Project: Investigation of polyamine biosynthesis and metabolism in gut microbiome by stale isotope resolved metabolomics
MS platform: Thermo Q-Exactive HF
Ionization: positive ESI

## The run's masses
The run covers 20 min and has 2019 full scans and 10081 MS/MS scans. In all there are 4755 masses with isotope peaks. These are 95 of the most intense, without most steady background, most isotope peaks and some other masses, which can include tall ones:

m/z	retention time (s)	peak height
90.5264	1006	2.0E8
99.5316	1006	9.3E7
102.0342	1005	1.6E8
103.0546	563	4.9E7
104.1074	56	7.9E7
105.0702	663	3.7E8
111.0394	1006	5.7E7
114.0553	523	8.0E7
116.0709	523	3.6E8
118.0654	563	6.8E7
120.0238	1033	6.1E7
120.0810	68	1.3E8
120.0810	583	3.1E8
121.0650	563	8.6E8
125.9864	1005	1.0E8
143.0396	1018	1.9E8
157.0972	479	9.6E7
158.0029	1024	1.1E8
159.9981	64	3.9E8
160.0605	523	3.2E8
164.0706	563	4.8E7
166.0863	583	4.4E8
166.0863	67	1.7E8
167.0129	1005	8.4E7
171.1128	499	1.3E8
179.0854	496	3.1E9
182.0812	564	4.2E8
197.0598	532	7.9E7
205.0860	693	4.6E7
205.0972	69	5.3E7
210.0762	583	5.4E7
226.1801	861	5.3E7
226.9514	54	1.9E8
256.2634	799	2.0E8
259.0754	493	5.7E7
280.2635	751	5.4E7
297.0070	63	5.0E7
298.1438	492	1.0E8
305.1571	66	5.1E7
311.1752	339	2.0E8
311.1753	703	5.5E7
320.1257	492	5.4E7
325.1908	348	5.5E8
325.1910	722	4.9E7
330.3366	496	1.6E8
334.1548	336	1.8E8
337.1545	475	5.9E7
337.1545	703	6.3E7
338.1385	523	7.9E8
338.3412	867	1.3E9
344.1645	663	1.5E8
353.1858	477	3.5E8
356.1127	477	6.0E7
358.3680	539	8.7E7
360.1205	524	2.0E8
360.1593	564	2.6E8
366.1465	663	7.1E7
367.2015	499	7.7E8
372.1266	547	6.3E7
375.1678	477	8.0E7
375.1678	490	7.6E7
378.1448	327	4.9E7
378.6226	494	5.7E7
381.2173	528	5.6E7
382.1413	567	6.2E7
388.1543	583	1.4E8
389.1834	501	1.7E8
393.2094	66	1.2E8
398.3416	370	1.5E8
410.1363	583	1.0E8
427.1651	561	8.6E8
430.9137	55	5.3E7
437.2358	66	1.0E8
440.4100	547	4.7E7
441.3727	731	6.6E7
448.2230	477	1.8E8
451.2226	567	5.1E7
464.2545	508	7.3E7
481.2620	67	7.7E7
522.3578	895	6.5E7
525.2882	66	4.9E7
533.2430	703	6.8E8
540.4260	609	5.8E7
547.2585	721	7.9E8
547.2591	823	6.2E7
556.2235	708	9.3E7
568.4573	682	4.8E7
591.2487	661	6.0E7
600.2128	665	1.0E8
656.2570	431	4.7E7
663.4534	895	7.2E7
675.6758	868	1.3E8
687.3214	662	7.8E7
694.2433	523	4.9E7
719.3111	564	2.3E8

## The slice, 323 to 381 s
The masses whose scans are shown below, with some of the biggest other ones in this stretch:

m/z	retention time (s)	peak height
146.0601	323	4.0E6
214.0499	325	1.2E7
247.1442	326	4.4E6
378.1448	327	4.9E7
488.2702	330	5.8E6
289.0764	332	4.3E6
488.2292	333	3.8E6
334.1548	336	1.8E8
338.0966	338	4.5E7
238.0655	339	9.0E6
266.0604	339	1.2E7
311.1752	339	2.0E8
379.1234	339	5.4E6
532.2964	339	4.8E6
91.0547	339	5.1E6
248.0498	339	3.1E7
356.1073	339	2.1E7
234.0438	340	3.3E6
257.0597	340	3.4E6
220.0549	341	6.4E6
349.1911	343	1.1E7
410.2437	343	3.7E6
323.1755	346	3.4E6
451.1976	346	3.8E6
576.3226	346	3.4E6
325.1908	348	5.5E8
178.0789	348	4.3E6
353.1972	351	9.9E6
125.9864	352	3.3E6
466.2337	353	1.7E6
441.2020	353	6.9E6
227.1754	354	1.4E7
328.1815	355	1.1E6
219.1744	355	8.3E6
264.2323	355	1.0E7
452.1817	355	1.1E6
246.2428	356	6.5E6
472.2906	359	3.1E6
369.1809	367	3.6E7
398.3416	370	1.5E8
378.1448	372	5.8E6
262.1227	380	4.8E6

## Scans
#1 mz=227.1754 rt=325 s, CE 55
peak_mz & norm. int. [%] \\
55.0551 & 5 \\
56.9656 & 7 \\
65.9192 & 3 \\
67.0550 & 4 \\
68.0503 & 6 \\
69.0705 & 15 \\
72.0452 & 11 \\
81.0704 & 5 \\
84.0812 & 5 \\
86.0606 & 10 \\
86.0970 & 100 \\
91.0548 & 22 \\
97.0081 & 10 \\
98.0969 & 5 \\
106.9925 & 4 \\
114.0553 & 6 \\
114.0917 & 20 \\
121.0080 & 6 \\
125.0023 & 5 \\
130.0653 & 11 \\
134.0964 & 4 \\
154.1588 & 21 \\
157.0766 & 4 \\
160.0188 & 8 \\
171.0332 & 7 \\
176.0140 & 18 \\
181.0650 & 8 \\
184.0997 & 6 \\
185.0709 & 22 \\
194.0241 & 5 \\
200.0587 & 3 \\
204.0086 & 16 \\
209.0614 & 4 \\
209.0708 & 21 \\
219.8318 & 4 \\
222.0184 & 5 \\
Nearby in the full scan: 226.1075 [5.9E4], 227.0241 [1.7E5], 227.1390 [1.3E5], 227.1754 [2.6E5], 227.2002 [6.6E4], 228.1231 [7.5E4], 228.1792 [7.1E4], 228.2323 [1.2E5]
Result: Tentative composition C12H23N2O2+. The spectrum may be mixed.
Chance of each structure for C12H22N2O2 [M+H]+: Cyclo-(Leu-Ile), CCC(C)C1N=C(O)C(CC(C)C)N=C1O, p=0.10 | other, p=0.90
Peak formulas, by exact mass: 55.0551 C4H7+ | 67.0550 C5H7+ | 68.0503 C4H6N+ | 69.0705 C5H9+ | 72.0452 C3H6NO+ | 81.0704 C6H9+ | 84.0812 C5H10N+ | 86.0606 C4H8NO+ | 86.0970 C5H12N+ | 91.0548 C7H7+ | 98.0969 C6H12N+ | 114.0553 C5H8NO2+ | 114.0917 C6H12NO+ | 154.1588 C10H20N+ (loss of C2H3NO2)

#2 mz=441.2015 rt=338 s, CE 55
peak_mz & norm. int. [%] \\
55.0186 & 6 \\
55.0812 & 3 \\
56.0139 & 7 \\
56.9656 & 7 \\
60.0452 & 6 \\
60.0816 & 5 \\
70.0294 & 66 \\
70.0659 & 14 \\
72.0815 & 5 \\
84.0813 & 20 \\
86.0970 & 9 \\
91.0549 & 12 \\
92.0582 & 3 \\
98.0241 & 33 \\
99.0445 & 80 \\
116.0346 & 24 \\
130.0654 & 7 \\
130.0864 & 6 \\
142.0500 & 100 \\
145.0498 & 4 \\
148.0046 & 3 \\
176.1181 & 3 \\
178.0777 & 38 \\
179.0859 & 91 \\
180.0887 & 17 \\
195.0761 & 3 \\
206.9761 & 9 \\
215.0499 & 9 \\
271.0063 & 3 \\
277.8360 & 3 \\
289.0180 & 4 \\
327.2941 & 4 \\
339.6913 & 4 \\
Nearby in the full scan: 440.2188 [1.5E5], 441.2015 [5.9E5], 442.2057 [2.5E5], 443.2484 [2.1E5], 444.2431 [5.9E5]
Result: Tentative composition C24H29N2O6+.
Chance of each structure for C24H29N2O6 [M]+: C[N+](C)(C)CCOC(=O)CCNC(=O)OC(=O)OCC1c2ccccc2-c2ccccc21 (in silico), p=0.15 | other, p=0.85
Peak formulas, by exact mass: 55.0186 C3H3O+ | 56.0139 C2H2NO+ | 60.0452 C2H6NO+ | 60.0816 C3H10N+ | 70.0294 C3H4NO+ | 70.0659 C4H8N+ | 72.0815 C4H10N+ | 84.0813 C5H10N+ | 86.0970 C5H12N+ | 91.0549 C7H7+ | 98.0241 C4H4NO2+ | 99.0445 C5H7O2+ | 116.0346 C4H6NO3+ | 130.0654 C9H8N+ | 130.0864 C6H12NO2+ | 142.0500 C6H8NO3+ | 178.0777 C14H10+• | 179.0859 C14H11+

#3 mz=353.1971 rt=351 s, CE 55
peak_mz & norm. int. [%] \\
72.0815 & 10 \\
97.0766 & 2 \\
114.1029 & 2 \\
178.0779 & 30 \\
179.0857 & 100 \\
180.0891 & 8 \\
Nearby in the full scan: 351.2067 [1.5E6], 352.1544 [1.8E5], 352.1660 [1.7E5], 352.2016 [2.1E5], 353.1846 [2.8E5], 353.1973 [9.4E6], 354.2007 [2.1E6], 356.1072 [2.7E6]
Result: Ion C20H25N4O2+, likely [M+H]+ of C20H24N4O2; structure open.
Chance of each structure for C20H24N4O2 [M+H]+: N=C(N)NCCCCNC(=O)OCC1c2ccccc2-c2ccccc21 (in silico), p=0.22 | other, p=0.78
Peak formulas, by exact mass: 72.0815 C4H10N+ | 178.0779 C14H10+• | 179.0857 C14H11+

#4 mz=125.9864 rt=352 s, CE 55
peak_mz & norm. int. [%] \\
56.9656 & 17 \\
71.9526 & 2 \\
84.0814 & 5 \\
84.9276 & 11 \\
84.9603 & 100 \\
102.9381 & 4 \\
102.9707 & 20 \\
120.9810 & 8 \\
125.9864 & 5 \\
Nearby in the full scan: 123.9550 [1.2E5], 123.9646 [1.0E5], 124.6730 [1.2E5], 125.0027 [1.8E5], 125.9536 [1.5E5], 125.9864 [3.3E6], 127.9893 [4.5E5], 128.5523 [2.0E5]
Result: Probably not a sample metabolite as such: calcium adduct ion, CaC3H4NO2+.

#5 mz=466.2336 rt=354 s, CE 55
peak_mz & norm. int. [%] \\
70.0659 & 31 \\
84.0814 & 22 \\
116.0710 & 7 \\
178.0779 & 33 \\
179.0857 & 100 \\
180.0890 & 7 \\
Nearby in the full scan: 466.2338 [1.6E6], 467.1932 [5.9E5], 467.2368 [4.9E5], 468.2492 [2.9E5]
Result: Ion formula C26H32N3O5+; adduct and structure open. Class: Fluorenes.
Peak formulas, by exact mass: 70.0659 C4H8N+ | 84.0814 C5H10N+ | 116.0710 C5H10NO2+ | 178.0779 C14H10+• | 179.0857 C14H11+

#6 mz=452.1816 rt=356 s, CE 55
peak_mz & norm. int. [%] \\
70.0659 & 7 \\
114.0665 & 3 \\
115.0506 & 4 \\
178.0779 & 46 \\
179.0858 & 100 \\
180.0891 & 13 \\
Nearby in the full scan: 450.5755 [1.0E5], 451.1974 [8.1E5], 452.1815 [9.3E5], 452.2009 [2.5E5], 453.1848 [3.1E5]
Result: Tentative composition C24H26N3O6+.
Peak formulas, by exact mass: 70.0659 C4H8N+ | 115.0506 C4H7N2O2+ | 178.0779 C14H10+• | 179.0858 C14H11+

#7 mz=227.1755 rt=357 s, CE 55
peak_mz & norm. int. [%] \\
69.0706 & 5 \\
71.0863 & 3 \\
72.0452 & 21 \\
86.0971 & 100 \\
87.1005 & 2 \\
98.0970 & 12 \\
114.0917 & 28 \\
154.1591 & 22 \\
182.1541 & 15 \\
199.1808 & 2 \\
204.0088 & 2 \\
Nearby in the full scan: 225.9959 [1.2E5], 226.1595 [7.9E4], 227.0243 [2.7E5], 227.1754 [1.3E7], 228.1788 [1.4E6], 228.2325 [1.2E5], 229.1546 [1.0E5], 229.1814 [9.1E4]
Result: Ion formula C12H23N2O2+; adduct and structure open. Class: Carboxylic acids and derivatives.
Peak formulas, by exact mass: 69.0706 C5H9+ | 72.0452 C3H6NO+ | 86.0971 C5H12N+ | 98.0970 C6H12N+ | 114.0917 C6H12NO+ | 154.1591 C10H20N+ (loss of C2H3NO2) | 182.1541 C11H20NO+ (loss of CH3NO)

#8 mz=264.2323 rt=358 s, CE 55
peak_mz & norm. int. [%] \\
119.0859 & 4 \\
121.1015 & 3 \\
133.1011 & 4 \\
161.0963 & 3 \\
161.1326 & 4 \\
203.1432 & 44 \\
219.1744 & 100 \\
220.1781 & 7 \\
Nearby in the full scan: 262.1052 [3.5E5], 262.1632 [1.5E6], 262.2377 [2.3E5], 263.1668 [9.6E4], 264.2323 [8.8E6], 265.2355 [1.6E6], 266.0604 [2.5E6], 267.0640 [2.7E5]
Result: Ion formula C17H30NO+; adduct and structure open.
Peak formulas, by exact mass: 219.1744 C15H23O+ (loss of C2H7N)

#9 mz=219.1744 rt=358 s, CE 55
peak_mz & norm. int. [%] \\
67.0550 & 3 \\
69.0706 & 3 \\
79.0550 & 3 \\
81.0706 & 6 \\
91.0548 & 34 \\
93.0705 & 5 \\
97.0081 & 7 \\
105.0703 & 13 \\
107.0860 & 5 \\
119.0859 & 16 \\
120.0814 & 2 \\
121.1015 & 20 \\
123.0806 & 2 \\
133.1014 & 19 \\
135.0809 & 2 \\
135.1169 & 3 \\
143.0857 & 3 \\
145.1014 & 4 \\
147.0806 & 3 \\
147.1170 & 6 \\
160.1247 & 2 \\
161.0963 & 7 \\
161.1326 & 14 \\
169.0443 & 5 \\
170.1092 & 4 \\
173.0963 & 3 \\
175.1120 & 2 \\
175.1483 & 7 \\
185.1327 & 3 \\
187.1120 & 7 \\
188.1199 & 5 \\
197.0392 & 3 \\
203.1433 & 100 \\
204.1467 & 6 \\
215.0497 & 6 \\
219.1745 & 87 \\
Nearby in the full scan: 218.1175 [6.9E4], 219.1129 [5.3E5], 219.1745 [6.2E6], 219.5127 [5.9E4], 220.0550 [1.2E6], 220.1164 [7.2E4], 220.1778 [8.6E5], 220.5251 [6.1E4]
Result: Appears at about the same time as scan 8, which has this ion among its fragments, so it may be a piece broken off in the ion source. Without that clue: Ion formula C15H23O+; adduct and structure open. Class: Benzene and substituted derivatives.
Peak formulas, by exact mass: 81.0706 C6H9+ | 91.0548 C7H7+ | 93.0705 C7H9+ | 105.0703 C8H9+ | 107.0860 C8H11+ | 119.0859 C9H11+ | 121.1015 C9H13+ (loss of C6H10O) | 133.1014 C10H13+ (loss of C5H10O) | 147.1170 C11H15+ (loss of C4H8O) | 161.0963 C11H13O+ (loss of C4H10) | 161.1326 C12H17+ (loss of C3H6O) | 175.1483 C13H19+ (loss of C2H4O) | 203.1433 C14H19O+ (loss of CH4) | 219.1745 C15H23O+ precursor

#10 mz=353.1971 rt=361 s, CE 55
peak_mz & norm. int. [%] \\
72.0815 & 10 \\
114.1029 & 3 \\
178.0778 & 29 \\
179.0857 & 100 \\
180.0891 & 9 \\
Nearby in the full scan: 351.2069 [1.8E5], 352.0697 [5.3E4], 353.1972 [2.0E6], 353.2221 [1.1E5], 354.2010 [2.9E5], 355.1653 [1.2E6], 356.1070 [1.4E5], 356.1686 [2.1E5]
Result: Ion C20H25N4O2+, likely [M+H]+ of C20H24N4O2; structure open.
Chance of each structure for C20H24N4O2 [M+H]+: N=C(N)NCCCCNC(=O)OCC1c2ccccc2-c2ccccc21 (in silico), p=0.22 | other, p=0.78
Peak formulas, by exact mass: 72.0815 C4H10N+ | 178.0778 C14H10+• | 179.0857 C14H11+

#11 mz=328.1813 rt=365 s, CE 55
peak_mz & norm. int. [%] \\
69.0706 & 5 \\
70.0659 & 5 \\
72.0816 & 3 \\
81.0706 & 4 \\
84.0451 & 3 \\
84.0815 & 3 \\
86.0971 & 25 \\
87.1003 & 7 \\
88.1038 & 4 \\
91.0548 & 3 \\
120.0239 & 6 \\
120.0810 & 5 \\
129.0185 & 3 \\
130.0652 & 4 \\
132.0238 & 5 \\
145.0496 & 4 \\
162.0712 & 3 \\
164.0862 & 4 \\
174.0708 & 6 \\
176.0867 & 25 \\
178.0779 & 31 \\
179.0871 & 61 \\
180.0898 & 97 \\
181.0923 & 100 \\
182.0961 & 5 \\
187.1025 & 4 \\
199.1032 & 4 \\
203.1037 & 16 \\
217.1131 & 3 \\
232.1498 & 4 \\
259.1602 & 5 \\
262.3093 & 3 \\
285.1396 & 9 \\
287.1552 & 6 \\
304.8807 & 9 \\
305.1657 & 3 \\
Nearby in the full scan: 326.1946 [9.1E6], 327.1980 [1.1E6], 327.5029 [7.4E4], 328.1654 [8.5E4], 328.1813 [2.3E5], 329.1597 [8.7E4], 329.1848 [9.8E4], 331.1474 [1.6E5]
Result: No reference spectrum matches. Formula: undetermined. Small ions: 120.0810 C8H10N+, 86.0971 C5H12N+, 70.0659 C4H8N+, 69.0706 C5H9+. Often a marker: 86.0971 (leucine or isoleucine immonium); isomers are possible.

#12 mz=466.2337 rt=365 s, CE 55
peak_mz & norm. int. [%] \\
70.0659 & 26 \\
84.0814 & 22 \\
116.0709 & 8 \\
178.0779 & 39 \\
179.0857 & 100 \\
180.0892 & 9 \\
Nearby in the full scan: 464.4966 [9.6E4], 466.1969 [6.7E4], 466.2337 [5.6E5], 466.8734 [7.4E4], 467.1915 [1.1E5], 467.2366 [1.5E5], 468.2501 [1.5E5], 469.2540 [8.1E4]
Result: Ion formula C26H32N3O5+; adduct and structure open. Class: Fluorenes.
Peak formulas, by exact mass: 70.0659 C4H8N+ | 84.0814 C5H10N+ | 116.0709 C5H10NO2+ | 178.0779 C14H10+• | 179.0857 C14H11+

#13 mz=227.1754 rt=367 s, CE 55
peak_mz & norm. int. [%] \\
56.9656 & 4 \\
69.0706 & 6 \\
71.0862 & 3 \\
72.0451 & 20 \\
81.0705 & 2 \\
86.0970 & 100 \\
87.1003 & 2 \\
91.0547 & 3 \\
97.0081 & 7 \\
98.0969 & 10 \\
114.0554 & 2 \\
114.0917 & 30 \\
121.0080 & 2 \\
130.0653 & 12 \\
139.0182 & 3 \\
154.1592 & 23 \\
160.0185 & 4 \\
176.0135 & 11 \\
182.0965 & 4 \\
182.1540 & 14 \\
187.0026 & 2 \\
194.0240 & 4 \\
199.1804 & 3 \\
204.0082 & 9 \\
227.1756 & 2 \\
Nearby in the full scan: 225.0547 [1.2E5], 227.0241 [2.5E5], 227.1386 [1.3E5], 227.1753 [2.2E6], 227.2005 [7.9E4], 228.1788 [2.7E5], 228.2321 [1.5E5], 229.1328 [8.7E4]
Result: Ion C12H23N2O2+, likely [M+H]+ of C12H22N2O2; structure open.
Chance of each structure for C12H22N2O2 [M+H]+: Cyclo(L-leucyl-leucyl), CC(C)CC1NC(=O)C(CC(C)C)NC1=O, p=0.51 | Cyclo-(Leu-Ile), CCC(C)C1N=C(O)C(CC(C)C)N=C1O, p=0.04 | other, p=0.45
Peak formulas, by exact mass: 69.0706 C5H9+ | 72.0451 C3H6NO+ | 86.0970 C5H12N+ | 98.0969 C6H12N+ | 114.0917 C6H12NO+ | 154.1592 C10H20N+ (loss of C2H3NO2) | 182.1540 C11H20NO+ (loss of CH3NO) | 227.1756 C12H23N2O2+ precursor

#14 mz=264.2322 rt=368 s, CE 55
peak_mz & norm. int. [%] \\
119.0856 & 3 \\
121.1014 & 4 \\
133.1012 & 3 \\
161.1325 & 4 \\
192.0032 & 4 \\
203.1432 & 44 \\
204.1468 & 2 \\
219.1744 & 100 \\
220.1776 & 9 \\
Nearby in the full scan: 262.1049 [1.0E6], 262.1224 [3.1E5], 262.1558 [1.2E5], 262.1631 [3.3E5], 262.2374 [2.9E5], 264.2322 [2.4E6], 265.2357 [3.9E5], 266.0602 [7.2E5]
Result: Ion formula C17H30NO+; adduct and structure open. Class: Benzene and substituted derivatives.
Peak formulas, by exact mass: 219.1744 C15H23O+ (loss of C2H7N)

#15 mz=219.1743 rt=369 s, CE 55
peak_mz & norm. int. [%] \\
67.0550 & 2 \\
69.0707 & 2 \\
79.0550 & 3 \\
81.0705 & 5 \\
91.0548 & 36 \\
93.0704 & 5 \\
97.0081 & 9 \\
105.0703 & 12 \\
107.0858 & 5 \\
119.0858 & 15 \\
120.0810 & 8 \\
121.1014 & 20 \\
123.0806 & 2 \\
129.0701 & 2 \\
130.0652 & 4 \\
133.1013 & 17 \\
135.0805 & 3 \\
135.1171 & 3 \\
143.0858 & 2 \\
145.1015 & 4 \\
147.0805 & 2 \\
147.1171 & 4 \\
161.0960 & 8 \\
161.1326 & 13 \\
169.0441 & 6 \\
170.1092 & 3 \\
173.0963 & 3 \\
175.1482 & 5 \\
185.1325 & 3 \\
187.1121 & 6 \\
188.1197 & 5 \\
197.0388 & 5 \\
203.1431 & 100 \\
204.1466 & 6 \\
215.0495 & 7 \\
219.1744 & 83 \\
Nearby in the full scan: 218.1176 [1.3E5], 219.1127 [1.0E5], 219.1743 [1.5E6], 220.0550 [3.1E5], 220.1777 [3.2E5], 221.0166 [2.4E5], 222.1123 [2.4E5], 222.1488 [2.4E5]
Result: Comes out with scan 8, whose fragments include this mass, so it may be a piece formed before the scan. From this scan alone: [M+H-H2O]+ of C15H24O2; best candidate, uncertain: 3,5-Di-tert-butyl-4-hydroxybenzyl alcohol, CC(C)(C)c1cc(CO)cc(C(C)(C)C)c1O. Class: Benzene and substituted derivatives.
Chance of each structure for C15H24O2 [M+H-H2O]+: 3,5-Di-tert-butyl-4-hydroxybenzyl alcohol, CC(C)(C)c1cc(CO)cc(C(C)(C)C)c1O, p=0.54 | 2,6-di-tert-butyl-4-methoxyphenol, COc1cc(C(C)(C)C)c(O)c(C(C)(C)C)c1, p=0.03 | other, p=0.43
Peak formulas, by exact mass: 81.0705 C6H9+ | 91.0548 C7H7+ | 93.0704 C7H9+ | 105.0703 C8H9+ | 107.0858 C8H11+ | 119.0858 C9H11+ | 121.1014 C9H13+ (loss of C6H10O) | 133.1013 C10H13+ (loss of C5H10O) | 145.1015 C11H13+ (loss of C4H10O) | 147.1171 C11H15+ (loss of C4H8O) | 161.0960 C11H13O+ (loss of C4H10) | 161.1326 C12H17+ (loss of C3H6O) | 175.1482 C13H19+ (loss of C2H4O) | 203.1431 C14H19O+ (loss of CH4) | 219.1744 C15H23O+ precursor

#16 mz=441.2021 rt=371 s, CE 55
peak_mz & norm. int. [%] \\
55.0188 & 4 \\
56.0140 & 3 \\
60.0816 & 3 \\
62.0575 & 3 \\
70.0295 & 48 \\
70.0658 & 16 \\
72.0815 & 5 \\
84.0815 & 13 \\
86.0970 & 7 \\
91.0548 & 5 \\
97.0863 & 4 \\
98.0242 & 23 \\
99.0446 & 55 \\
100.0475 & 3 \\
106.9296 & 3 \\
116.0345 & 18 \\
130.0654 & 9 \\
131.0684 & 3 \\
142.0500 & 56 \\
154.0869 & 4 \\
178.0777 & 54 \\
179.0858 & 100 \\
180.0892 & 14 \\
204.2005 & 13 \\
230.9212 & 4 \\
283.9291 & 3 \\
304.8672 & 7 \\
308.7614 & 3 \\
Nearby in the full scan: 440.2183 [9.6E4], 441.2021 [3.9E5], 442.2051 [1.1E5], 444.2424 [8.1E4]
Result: Tentative composition C24H29N2O6+.
Chance of each structure for C24H29N2O6 [M]+: C[N+](C)(C)CCOC(=O)CCNC(=O)OC(=O)OCC1c2ccccc2-c2ccccc21 (in silico), p=0.15 | other, p=0.85
Peak formulas, by exact mass: 55.0188 C3H3O+ | 70.0295 C3H4NO+ | 70.0658 C4H8N+ | 72.0815 C4H10N+ | 84.0815 C5H10N+ | 86.0970 C5H12N+ | 91.0548 C7H7+ | 98.0242 C4H4NO2+ | 99.0446 C5H7O2+ | 116.0345 C4H6NO3+ | 130.0654 C9H8N+ | 142.0500 C6H8NO3+ | 178.0777 C14H10+• | 179.0858 C14H11+

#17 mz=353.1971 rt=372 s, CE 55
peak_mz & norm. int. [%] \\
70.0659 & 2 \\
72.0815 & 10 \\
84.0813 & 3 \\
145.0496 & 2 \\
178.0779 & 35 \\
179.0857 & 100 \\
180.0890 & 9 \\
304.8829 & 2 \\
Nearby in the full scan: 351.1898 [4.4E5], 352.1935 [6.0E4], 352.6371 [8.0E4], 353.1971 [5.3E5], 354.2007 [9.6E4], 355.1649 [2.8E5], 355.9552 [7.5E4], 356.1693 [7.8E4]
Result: Ion C20H25N4O2+, likely [M+H]+ of C20H24N4O2; structure open.
Chance of each structure for C20H24N4O2 [M+H]+: N=C(N)NCCCCNC(=O)OCC1c2ccccc2-c2ccccc21 (in silico), p=0.22 | other, p=0.78
Peak formulas, by exact mass: 72.0815 C4H10N+ | 178.0779 C14H10+• | 179.0857 C14H11+

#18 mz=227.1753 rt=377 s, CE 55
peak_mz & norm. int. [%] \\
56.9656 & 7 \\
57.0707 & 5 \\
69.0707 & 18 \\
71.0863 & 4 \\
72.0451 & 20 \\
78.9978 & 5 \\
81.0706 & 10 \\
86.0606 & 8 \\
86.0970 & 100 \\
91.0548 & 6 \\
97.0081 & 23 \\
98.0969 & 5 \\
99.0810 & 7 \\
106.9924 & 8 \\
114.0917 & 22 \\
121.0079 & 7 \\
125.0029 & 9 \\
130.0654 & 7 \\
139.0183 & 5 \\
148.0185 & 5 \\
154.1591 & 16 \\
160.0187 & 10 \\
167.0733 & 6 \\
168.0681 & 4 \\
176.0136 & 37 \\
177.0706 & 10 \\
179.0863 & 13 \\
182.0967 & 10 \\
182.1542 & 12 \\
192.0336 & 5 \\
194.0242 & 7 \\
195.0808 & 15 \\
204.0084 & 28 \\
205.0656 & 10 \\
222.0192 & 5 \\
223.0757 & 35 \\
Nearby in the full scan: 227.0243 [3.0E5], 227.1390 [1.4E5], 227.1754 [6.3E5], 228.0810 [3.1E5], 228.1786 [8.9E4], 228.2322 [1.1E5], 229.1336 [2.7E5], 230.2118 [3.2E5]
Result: Ion C12H23N2O2+, likely [M+H]+ of C12H22N2O2; structure open. Class: Carboxylic acids and derivatives. This scan alone may not settle the call.
Chance of each structure for C12H22N2O2 [M+H]+: Cyclo(L-leucyl-leucyl), CC(C)CC1NC(=O)C(CC(C)C)NC1=O, p=0.31 | Cyclo-(Leu-Ile), CCC(C)C1N=C(O)C(CC(C)C)N=C1O, p=0.03 | other, p=0.66
Peak formulas, by exact mass: 57.0707 C4H9+ | 69.0707 C5H9+ | 71.0863 C5H11+ | 72.0451 C3H6NO+ | 81.0706 C6H9+ | 86.0606 C4H8NO+ | 86.0970 C5H12N+ | 91.0548 C7H7+ | 98.0969 C6H12N+ | 99.0810 C6H11O+ | 114.0917 C6H12NO+ | 154.1591 C10H20N+ (loss of C2H3NO2) | 182.1542 C11H20NO+ (loss of CH3NO)

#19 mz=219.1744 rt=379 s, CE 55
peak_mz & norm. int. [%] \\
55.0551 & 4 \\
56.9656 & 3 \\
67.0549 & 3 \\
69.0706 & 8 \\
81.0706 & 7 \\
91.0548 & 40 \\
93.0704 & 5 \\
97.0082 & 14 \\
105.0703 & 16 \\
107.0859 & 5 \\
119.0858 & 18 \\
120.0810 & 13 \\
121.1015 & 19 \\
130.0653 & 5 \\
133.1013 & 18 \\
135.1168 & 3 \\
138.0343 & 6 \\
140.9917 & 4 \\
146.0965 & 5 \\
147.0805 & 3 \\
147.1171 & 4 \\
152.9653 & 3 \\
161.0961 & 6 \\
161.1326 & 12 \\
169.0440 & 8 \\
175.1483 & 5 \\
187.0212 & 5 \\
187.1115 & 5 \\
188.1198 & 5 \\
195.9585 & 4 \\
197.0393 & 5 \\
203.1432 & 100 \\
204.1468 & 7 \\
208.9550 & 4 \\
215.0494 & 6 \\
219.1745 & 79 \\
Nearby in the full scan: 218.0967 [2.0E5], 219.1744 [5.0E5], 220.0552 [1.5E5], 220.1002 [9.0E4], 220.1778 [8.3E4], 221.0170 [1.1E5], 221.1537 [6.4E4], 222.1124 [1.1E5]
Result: This mass peaks at the same time as that of scan 8, which has this ion among its fragments, so it may be a piece formed before the scan. Without that clue: The ion is best explained as C15H23O+.
Peak formulas, by exact mass: 69.0706 C5H9+ | 81.0706 C6H9+ | 91.0548 C7H7+ | 93.0704 C7H9+ | 105.0703 C8H9+ | 107.0859 C8H11+ | 119.0858 C9H11+ | 121.1015 C9H13+ (loss of C6H10O) | 133.1013 C10H13+ (loss of C5H10O) | 161.0961 C11H13O+ (loss of C4H10) | 161.1326 C12H17+ (loss of C3H6O) | 175.1483 C13H19+ (loss of C2H4O) | 203.1432 C14H19O+ (loss of CH4) | 219.1745 C15H23O+ precursor

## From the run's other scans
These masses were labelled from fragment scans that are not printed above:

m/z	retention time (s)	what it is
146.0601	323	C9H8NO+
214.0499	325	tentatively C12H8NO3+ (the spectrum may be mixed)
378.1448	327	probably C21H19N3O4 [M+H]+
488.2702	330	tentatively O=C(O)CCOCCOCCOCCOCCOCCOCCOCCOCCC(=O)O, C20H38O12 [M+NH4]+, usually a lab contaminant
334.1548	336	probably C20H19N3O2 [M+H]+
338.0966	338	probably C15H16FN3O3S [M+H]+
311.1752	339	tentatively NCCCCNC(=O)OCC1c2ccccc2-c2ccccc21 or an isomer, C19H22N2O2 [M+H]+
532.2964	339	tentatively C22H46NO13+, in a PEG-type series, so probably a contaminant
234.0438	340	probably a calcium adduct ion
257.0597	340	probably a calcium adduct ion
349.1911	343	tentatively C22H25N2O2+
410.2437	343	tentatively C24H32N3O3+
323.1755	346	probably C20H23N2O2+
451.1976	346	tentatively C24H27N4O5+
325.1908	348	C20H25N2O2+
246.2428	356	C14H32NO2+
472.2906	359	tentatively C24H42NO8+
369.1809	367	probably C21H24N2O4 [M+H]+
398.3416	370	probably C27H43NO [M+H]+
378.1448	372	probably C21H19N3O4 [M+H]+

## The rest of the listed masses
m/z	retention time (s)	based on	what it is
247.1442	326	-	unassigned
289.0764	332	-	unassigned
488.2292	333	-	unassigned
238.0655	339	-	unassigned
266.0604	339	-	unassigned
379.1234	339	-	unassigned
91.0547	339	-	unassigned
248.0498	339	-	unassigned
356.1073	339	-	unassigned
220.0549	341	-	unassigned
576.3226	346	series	probably a PEG-type polymer or detergent, in a series with steps of C2H4O
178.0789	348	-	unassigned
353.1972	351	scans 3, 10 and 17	probably C20H24N4O2 [M+H]+
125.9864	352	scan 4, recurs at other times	probably a calcium adduct ion (perhaps background, or a peak's tail)
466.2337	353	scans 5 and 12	C26H32N3O5+
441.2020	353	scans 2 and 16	tentatively C24H29N2O6+
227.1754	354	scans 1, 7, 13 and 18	probably C12H22N2O2 [M+H]+
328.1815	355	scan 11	unassigned
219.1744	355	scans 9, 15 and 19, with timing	tentatively 3,5-Di-tert-butyl-4-hydroxybenzyl alcohol, C15H24O2 [M+H-H2O]+, usually a lab contaminant, though it may just be an in-source fragment of the molecule that gives 264.2323 (C17H30NO+)
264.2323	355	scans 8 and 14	C17H30NO+
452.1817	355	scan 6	tentatively C24H26N3O6+
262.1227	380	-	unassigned